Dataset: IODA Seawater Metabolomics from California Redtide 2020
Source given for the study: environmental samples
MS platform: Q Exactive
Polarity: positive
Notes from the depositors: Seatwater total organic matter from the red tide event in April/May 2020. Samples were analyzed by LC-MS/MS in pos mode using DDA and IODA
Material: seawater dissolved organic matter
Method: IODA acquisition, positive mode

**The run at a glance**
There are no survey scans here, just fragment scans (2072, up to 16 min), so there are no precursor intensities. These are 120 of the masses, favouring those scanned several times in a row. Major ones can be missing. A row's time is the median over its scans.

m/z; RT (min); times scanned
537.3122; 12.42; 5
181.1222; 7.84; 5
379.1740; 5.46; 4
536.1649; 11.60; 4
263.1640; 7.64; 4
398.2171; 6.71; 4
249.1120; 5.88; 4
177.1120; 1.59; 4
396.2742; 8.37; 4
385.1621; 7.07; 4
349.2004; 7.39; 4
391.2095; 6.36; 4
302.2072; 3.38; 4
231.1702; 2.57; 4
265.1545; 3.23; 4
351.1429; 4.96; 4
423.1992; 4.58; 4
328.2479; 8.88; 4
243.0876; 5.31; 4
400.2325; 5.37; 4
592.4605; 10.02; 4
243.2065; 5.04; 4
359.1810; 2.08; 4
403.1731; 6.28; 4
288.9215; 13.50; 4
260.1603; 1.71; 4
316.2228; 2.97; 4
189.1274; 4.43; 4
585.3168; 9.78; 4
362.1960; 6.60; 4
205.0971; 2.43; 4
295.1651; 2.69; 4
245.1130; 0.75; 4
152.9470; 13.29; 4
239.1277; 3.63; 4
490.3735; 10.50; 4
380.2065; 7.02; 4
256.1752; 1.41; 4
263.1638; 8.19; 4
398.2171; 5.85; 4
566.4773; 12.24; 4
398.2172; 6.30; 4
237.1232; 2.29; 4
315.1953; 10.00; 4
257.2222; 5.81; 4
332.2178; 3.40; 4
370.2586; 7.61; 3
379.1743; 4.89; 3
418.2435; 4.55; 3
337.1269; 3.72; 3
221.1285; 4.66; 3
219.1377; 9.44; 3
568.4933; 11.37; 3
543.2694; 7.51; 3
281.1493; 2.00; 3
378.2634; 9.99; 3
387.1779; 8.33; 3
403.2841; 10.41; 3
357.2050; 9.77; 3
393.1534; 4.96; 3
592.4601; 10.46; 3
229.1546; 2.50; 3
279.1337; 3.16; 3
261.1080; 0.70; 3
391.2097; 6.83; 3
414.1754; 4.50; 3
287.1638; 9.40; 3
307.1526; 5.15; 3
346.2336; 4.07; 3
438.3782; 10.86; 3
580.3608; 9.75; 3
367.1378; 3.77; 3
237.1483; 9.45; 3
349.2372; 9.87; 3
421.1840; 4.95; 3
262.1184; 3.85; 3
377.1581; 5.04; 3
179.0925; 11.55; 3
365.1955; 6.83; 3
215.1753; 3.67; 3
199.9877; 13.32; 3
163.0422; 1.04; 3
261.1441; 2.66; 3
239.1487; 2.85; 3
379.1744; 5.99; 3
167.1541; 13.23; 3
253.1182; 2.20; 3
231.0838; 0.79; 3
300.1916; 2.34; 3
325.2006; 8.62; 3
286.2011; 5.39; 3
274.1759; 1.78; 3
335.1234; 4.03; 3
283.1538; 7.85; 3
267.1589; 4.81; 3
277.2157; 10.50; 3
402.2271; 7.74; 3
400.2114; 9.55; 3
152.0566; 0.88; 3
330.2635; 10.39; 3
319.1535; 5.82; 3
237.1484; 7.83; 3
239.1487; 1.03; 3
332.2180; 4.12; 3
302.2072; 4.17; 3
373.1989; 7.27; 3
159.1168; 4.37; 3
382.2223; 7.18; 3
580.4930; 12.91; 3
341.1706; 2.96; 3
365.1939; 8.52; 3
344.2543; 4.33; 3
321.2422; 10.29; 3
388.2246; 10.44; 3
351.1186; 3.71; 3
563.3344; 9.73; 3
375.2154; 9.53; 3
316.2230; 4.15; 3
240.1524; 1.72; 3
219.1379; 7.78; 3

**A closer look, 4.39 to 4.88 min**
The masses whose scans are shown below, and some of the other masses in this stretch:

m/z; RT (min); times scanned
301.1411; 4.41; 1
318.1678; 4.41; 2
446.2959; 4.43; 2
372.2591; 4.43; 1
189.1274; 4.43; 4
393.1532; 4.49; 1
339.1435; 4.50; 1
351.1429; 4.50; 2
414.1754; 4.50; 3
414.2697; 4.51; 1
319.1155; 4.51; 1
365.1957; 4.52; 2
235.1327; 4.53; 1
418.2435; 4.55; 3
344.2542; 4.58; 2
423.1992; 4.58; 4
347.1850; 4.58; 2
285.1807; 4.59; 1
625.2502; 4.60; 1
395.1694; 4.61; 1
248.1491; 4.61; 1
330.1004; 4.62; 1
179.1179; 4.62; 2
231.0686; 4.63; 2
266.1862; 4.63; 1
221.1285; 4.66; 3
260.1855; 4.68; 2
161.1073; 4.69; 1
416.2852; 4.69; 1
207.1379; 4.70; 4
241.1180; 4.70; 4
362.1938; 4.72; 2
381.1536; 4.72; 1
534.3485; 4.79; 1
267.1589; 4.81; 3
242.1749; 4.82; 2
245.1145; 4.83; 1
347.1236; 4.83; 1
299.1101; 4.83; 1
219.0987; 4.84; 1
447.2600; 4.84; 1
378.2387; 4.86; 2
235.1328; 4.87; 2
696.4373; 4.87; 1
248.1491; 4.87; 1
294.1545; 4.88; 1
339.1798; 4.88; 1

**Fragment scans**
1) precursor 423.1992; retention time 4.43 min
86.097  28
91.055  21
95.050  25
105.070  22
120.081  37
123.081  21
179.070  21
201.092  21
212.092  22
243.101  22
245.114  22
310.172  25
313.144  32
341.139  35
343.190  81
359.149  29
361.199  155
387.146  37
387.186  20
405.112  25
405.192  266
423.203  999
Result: Small ions: 120.081 C8H10N+, 105.070 C8H9+, 95.050 C6H7O+, 91.055 C7H7+, 86.097 C5H12N+.

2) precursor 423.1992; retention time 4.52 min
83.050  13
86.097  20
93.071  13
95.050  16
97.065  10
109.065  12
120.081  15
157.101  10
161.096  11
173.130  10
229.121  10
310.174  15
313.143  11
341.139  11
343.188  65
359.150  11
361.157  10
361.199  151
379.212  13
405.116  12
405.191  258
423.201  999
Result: Ion C20H32NaO8+, likely [M+Na]+ of C20H32O8; structure open.

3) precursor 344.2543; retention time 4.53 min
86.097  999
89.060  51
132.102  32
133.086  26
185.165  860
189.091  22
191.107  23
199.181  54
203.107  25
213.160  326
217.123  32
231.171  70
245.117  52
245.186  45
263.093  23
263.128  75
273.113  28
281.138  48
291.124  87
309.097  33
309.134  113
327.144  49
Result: Tentatively Val-Leu-Ile, CCC(C)C(NC(=O)C(CC(C)C)NC(=O)C(N)C(C)C)C(=O)O or a related isomer (C17H33N3O4, [M+H]+). Estimated probability 0.51. Class: Polypeptides.
Peak formulas, by exact mass:
- 245.186 C12H25N2O3+ (C5H9NO lost)
- 231.171 C11H23N2O3+
- 213.160 C11H21N2O2+
- 199.181 C11H23N2O+
- 185.165 C10H21N2O+
- 86.097 C5H12N+

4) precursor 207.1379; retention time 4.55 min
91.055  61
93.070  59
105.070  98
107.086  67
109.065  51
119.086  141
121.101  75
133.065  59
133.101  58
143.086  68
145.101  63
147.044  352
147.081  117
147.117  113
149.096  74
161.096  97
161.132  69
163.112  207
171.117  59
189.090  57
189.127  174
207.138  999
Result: Composition C13H19O2+; not identified further. Estimated probability 1.00.
Peak formulas, by exact mass:
- 207.138 precursor
- 189.127 C13H17O+ (H2O lost)
- 171.117 C13H15+ (2 H2O lost)
- 163.112 C11H15O+ (C2H4O lost)
- 161.132 C12H17+ (CH2O2 lost)
- 161.096 C11H13O+ (C2H6O lost)
- 149.096 C10H13O+ (C3H6O lost)
- 147.117 C11H15+ (C2H4O2 lost)
- 147.081 C10H11O+ (C3H8O lost)
- 143.086 C11H11+
- 133.065 C9H9O+ (C4H10O lost)
- 119.086 C9H11+ (C4H8O2 lost)
- 109.065 C7H9O+ (C6H10O lost)
- 107.086 C8H11+
- 105.070 C8H9+
- 93.070 C7H9+
- 91.055 C7H7+

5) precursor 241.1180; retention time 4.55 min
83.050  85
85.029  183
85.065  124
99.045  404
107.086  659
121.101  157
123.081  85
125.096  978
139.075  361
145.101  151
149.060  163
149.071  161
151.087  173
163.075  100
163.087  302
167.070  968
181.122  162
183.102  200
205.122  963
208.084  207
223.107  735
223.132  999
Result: Ion C11H17N2O4+, likely [M+H]+ of C11H16N2O4; structure open. Estimated probability 0.81.
Peak formulas, by exact mass:
- 223.107 C11H15N2O3+ (H2O lost)
- 208.084 C10H12N2O3+•
- 183.102 C10H15O3+ (CH2N2O lost)
- 167.070 C9H11O3+ (C2H6N2O lost)
- 163.087 C9H11N2O+ (C2H6O3 lost)
- 163.075 C10H11O2+ (CH6N2O2 lost)
- 151.087 C8H11N2O+ (C3H6O3 lost)
- 149.071 C8H9N2O+ (C3H8O3 lost)
- 149.060 C9H9O2+ (C2H8N2O2 lost)
- 139.075 C8H11O2+
- 125.096 C8H13O+
- 107.086 C8H11+
- 99.045 C5H7O2+
- 85.065 C5H9O+
- 85.029 C4H5O2+
- 83.050 C5H7O+

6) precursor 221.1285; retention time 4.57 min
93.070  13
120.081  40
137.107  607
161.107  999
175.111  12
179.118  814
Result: Composition C12H17N2O2+; not identified further. Estimated probability 1.00. Class: Benzene and substituted derivatives.
Peak formulas, by exact mass:
- 179.118 C10H15N2O+ (C2H2O lost)
- 161.107 C10H13N2+ (C2H4O2 lost)
- 137.107 C8H13N2+ (C4H4O2 lost)

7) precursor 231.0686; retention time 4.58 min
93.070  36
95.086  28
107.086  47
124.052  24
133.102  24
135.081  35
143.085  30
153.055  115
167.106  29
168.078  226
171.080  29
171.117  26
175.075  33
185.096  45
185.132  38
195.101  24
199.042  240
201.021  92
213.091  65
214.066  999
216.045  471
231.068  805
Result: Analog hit: Tolmesoxide | COc1cc(C)c([S+](C)[O-])cc1OC | [M+H]+ | delta +15.9949 | +O. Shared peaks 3, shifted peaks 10. Ion C10H15O4S+, neutral C10H14O4S. Suggests an extra oxygen (hydroxylated or oxidized form). The scaffold is a hypothesis.
Peak formulas, by exact mass:
- 231.068 precursor
- 216.045 C9H12O4S+•
- 214.066 C10H14O3S+•
- 201.021 C8H9O4S+ (C2H6 lost)
- 199.042 C9H11O3S+ (CH4O lost)
- 168.078 C9H12O3+•
- 153.055 C8H9O3+ (C2H6OS lost)

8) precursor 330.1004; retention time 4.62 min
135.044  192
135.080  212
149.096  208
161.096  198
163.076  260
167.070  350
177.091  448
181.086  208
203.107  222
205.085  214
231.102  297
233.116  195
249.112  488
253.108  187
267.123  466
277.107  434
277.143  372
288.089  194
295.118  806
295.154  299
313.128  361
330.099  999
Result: Precursor loses C2H2O to 288.089. Small ions: 149.096 C10H13O+.

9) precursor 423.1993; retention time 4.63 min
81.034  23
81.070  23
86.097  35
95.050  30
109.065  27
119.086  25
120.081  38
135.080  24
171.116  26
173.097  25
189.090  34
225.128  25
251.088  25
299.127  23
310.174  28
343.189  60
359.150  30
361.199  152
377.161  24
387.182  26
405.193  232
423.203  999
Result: Small ions: 171.116 C13H15+, 120.081 C8H10N+, 119.086 C9H11+, 109.065 C7H9O+, 95.050 C6H7O+, 86.097 C5H12N+, 81.070 C6H9+, 81.034 C5H5O+.

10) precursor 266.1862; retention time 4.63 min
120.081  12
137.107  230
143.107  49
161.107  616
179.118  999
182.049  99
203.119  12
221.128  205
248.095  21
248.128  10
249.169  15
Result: Formula only (level 4): C14H23N3O2, [M+H]+.
Peak formulas, by exact mass:
- 221.128 C12H17N2O2+ (C2H7N lost)
- 179.118 C10H15N2O+ (C4H9NO lost)
- 161.107 C10H13N2+
- 143.107 C8H15O2+
- 137.107 C8H13N2+

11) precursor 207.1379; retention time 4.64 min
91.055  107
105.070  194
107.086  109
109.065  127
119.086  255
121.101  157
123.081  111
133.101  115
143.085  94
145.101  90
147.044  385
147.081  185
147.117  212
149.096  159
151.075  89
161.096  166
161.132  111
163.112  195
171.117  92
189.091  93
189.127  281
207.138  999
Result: Composition C13H19O2+; not identified further. Estimated probability 1.00.
Peak formulas, by exact mass:
- 207.138 precursor
- 189.127 C13H17O+ (H2O lost)
- 171.117 C13H15+ (2 H2O lost)
- 163.112 C11H15O+ (C2H4O lost)
- 161.132 C12H17+ (CH2O2 lost)
- 161.096 C11H13O+ (C2H6O lost)
- 151.075 C9H11O2+ (C4H8 lost)
- 149.096 C10H13O+ (C3H6O lost)
- 147.117 C11H15+ (C2H4O2 lost)
- 147.081 C10H11O+ (C3H8O lost)
- 143.085 C11H11+
- 119.086 C9H11+ (C4H8O2 lost)
- 109.065 C7H9O+ (C6H10O lost)
- 107.086 C8H11+
- 105.070 C8H9+
- 91.055 C7H7+

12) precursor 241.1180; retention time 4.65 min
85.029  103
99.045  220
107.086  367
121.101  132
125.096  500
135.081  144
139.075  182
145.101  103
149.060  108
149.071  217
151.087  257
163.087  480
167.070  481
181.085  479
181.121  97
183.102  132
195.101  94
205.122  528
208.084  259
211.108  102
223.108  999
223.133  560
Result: Ion C11H17N2O4+, likely [M+H]+ of C11H16N2O4; structure open. Estimated probability 0.80.
Peak formulas, by exact mass:
- 223.108 C11H15N2O3+ (H2O lost)
- 211.108 C10H15N2O3+ (CH2O lost)
- 208.084 C10H12N2O3+•
- 183.102 C10H15O3+ (CH2N2O lost)
- 167.070 C9H11O3+ (C2H6N2O lost)
- 163.087 C9H11N2O+ (C2H6O3 lost)
- 151.087 C8H11N2O+ (C3H6O3 lost)
- 149.071 C8H9N2O+ (C3H8O3 lost)
- 149.060 C9H9O2+ (C2H8N2O2 lost)
- 139.075 C8H11O2+
- 125.096 C8H13O+
- 107.086 C8H11+
- 99.045 C5H7O2+
- 85.029 C4H5O2+

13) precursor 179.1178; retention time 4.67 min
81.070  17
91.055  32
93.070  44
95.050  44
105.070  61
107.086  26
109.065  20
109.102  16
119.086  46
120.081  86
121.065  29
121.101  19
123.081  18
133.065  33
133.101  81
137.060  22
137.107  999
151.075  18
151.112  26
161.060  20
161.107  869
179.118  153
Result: Composition C10H15N2O+; not identified further. Estimated probability 1.00. Class: Benzene and substituted derivatives.
Peak formulas, by exact mass:
- 179.118 precursor
- 161.107 C10H13N2+ (H2O lost)
- 137.107 C8H13N2+ (C2H2O lost)
- 120.081 C8H10N+ (C2H5NO lost)
- 119.086 C9H11+ (CH4N2O lost)
- 105.070 C8H9+ (C2H6N2O lost)
- 95.050 C6H7O+ (C4H8N2 lost)
- 93.070 C7H9+ (C3H6N2O lost)

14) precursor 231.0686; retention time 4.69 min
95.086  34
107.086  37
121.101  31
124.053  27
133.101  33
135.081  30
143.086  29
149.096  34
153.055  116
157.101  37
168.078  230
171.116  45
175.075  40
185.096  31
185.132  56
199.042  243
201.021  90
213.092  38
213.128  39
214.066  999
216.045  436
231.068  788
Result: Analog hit: Tolmesoxide | COc1cc(C)c([S+](C)[O-])cc1OC | [M+H]+ | delta +15.9949 | +O. 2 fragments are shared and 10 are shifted. That gives C10H14O4S ([M+H]+). The scaffold is a hypothesis.
Peak formulas, by exact mass:
- 231.068 precursor
- 216.045 C9H12O4S+•
- 214.066 C10H14O3S+•
- 201.021 C8H9O4S+ (C2H6 lost)
- 199.042 C9H11O3S+ (CH4O lost)
- 168.078 C9H12O3+•
- 153.055 C8H9O3+ (C2H6OS lost)

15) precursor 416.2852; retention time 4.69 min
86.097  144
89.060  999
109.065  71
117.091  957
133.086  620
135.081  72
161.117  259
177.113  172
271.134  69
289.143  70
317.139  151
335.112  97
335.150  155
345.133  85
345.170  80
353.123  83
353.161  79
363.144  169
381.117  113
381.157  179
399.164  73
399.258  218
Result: Ion C18H42NO9+, likely [M+NH4]+ of C18H38O9; structure open. Estimated probability 0.96. Class: Organooxygen compounds.
Peak formulas, by exact mass:
- 399.258 C18H39O9+ (NH3 lost)
- 177.113 C8H17O4+
- 161.117 C8H17O3+
- 117.091 C6H13O2+
- 109.065 C7H9O+
- 89.060 C4H9O2+

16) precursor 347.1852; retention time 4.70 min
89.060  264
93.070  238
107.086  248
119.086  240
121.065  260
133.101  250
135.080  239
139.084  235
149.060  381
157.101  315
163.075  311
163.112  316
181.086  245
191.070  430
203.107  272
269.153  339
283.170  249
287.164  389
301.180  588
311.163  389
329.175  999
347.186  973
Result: Composition C20H27O5+; not identified further. Estimated probability 0.99.
Peak formulas, by exact mass:
- 347.186 precursor
- 329.175 C20H25O4+ (H2O lost)
- 301.180 C19H25O3+ (CH2O2 lost)
- 287.164 C18H23O3+ (C2H4O2 lost)
- 283.170 C19H23O2+ (CH2O2 + H2O lost)
- 269.153 C18H21O2+ (C2H6O3 lost)
- 203.107 C13H15O2+
- 191.070 C11H11O3+
- 181.086 C10H13O3+
- 163.112 C11H15O+
- 163.075 C10H11O2+
- 157.101 C12H13+
- 149.060 C9H9O2+
- 121.065 C8H9O+
- 119.086 C9H11+
- 107.086 C8H11+
- 93.070 C7H9+

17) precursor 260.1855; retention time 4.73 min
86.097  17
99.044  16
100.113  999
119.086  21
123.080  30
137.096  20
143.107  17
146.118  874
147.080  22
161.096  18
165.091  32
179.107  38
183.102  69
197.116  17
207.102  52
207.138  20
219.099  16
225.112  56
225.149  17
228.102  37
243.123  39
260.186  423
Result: Ion formula probably C13H26NO4+. Estimated probability 0.82. Class: Carboxylic acids and derivatives.
Peak formulas, by exact mass:
- 260.186 precursor
- 183.102 C10H15O3+
- 146.118 C7H16NO2+
- 100.113 C6H14N+

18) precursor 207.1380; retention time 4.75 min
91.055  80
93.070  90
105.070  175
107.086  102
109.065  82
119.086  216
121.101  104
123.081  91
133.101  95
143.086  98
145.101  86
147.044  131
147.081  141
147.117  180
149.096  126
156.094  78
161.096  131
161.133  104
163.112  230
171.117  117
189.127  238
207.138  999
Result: Composition C13H19O2+; not identified further. Estimated probability 1.00.
Peak formulas, by exact mass:
- 207.138 precursor
- 189.127 C13H17O+ (H2O lost)
- 171.117 C13H15+ (2 H2O lost)
- 163.112 C11H15O+ (C2H4O lost)
- 161.133 C12H17+ (CH2O2 lost)
- 161.096 C11H13O+ (C2H6O lost)
- 156.094 C12H12+•
- 149.096 C10H13O+ (C3H6O lost)
- 147.117 C11H15+ (C2H4O2 lost)
- 147.081 C10H11O+ (C3H8O lost)
- 143.086 C11H11+
- 119.086 C9H11+ (C4H8O2 lost)
- 109.065 C7H9O+ (C6H10O lost)
- 107.086 C8H11+
- 105.070 C8H9+
- 93.070 C7H9+
- 91.055 C7H7+

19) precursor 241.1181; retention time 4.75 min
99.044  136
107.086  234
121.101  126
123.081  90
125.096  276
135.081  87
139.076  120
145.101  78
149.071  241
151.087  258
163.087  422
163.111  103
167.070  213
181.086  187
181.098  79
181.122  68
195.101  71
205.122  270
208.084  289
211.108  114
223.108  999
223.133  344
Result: Ion C11H17N2O4+, likely [M+H]+ of C11H16N2O4; structure open. Estimated probability 0.97.
Peak formulas, by exact mass:
- 223.108 C11H15N2O3+ (H2O lost)
- 211.108 C10H15N2O3+ (CH2O lost)
- 208.084 C10H12N2O3+•
- 181.098 C9H13N2O2+ (C2H4O2 lost)
- 181.086 C10H13O3+ (CH4N2O lost)
- 167.070 C9H11O3+ (C2H6N2O lost)
- 163.087 C9H11N2O+ (C2H6O3 lost)
- 151.087 C8H11N2O+ (C3H6O3 lost)
- 149.071 C8H9N2O+ (C3H8O3 lost)
- 139.076 C8H11O2+
- 125.096 C8H13O+
- 107.086 C8H11+
- 99.044 C5H7O2+

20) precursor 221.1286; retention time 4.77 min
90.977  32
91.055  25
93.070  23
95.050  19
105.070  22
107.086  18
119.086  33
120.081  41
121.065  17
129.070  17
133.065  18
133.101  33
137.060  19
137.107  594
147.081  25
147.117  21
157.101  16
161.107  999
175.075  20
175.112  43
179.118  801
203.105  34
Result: Ion C12H17N2O2+, likely [M+H]+ of C12H16N2O2; structure open. Estimated probability 0.98. Class: Benzene and substituted derivatives.
Peak formulas, by exact mass:
- 179.118 C10H15N2O+ (C2H2O lost)
- 161.107 C10H13N2+ (C2H4O2 lost)
- 137.107 C8H13N2+ (C4H4O2 lost)
- 120.081 C8H10N+

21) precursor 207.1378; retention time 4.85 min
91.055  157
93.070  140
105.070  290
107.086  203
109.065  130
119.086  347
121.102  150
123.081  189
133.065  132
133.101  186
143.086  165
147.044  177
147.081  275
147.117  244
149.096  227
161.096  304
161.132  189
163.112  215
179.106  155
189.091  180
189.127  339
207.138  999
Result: Composition C13H19O2+; not identified further. Estimated probability 1.00.
Peak formulas, by exact mass:
- 207.138 precursor
- 189.127 C13H17O+ (H2O lost)
- 179.106 C11H15O2+ (C2H4 lost)
- 163.112 C11H15O+ (C2H4O lost)
- 161.132 C12H17+ (CH2O2 lost)
- 161.096 C11H13O+ (C2H6O lost)
- 149.096 C10H13O+ (C3H6O lost)
- 147.117 C11H15+ (C2H4O2 lost)
- 147.081 C10H11O+ (C3H8O lost)
- 143.086 C11H11+
- 133.065 C9H9O+ (C4H10O lost)
- 119.086 C9H11+ (C4H8O2 lost)
- 109.065 C7H9O+ (C6H10O lost)
- 107.086 C8H11+
- 105.070 C8H9+
- 93.070 C7H9+
- 91.055 C7H7+

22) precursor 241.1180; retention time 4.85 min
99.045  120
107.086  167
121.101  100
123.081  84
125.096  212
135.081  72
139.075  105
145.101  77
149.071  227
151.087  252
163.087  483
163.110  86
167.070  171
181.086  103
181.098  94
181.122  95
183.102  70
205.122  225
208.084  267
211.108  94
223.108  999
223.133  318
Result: Ion C11H17N2O4+, likely [M+H]+ of C11H16N2O4; structure open. Estimated probability 0.98.
Peak formulas, by exact mass:
- 223.108 C11H15N2O3+ (H2O lost)
- 211.108 C10H15N2O3+ (CH2O lost)
- 208.084 C10H12N2O3+•
- 183.102 C10H15O3+ (CH2N2O lost)
- 181.098 C9H13N2O2+ (C2H4O2 lost)
- 181.086 C10H13O3+ (CH4N2O lost)
- 167.070 C9H11O3+ (C2H6N2O lost)
- 163.087 C9H11N2O+ (C2H6O3 lost)
- 151.087 C8H11N2O+ (C3H6O3 lost)
- 149.071 C8H9N2O+ (C3H8O3 lost)
- 139.075 C8H11O2+
- 125.096 C8H13O+
- 107.086 C8H11+
- 99.045 C5H7O2+

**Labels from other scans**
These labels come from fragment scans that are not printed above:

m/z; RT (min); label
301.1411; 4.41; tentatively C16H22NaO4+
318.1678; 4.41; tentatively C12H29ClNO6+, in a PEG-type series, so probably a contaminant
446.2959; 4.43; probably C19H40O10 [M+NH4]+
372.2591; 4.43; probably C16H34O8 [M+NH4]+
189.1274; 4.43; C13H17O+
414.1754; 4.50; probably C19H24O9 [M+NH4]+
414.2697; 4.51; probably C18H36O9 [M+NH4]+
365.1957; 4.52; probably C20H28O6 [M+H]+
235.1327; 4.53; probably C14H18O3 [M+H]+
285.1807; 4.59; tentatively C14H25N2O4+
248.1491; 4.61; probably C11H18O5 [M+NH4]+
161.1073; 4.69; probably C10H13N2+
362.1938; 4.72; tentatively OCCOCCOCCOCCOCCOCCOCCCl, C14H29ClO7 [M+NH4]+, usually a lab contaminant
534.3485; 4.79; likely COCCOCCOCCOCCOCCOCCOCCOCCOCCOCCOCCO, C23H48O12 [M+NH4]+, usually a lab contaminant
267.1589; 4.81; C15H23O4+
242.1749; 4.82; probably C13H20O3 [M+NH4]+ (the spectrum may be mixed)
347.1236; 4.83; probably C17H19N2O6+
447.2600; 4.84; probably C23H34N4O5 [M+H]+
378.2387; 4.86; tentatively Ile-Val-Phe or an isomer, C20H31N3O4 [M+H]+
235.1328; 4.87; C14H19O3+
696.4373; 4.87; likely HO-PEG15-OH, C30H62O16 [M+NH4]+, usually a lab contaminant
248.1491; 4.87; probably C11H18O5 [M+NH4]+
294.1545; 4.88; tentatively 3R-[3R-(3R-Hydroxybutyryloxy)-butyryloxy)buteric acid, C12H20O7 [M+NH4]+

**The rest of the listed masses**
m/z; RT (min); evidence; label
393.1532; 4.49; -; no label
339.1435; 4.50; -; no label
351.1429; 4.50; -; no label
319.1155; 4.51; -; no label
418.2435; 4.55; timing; probably [M+NH4]+ of the molecule that gives 423.1992 (C20H32O8)
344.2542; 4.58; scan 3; tentatively Val-Leu-Ile or an isomer, C17H33N3O4 [M+H]+
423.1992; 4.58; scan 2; probably C20H32O8 [M+Na]+
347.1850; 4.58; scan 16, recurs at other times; C20H27O5+ (perhaps background, or a peak's tail)
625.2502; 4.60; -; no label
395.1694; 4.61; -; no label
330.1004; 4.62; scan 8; no label
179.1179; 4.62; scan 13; C10H15N2O+
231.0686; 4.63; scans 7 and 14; probably C10H14O4S [M+H]+
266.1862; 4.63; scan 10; probably C14H23N3O2 [M+H]+
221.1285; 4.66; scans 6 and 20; probably C12H16N2O2 [M+H]+
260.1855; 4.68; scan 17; tentatively C13H26NO4+
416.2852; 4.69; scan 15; probably C18H38O9 [M+NH4]+
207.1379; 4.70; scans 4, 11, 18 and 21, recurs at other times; C13H19O2+ (perhaps background, or a peak's tail)
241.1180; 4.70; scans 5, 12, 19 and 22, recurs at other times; probably C11H16N2O4 [M+H]+ (perhaps background, or a peak's tail)
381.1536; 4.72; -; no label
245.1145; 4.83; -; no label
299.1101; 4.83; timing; probably [M+Na]+ of the molecule that gives 294.1545 (C12H20O7)
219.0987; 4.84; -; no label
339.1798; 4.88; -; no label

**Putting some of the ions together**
- At 4.58 min, 2 masses probably come from one molecule, C20H32O8: 423.1992 [M+Na]+ and 418.2435 [M+NH4]+.
- At 4.88 min, 2 masses probably come from one molecule, tentatively 3R-[3R-(3R-Hydroxybutyryloxy)-butyryloxy)buteric acid (C12H20O7): 294.1545 [M+NH4]+ and 299.1101 [M+Na]+.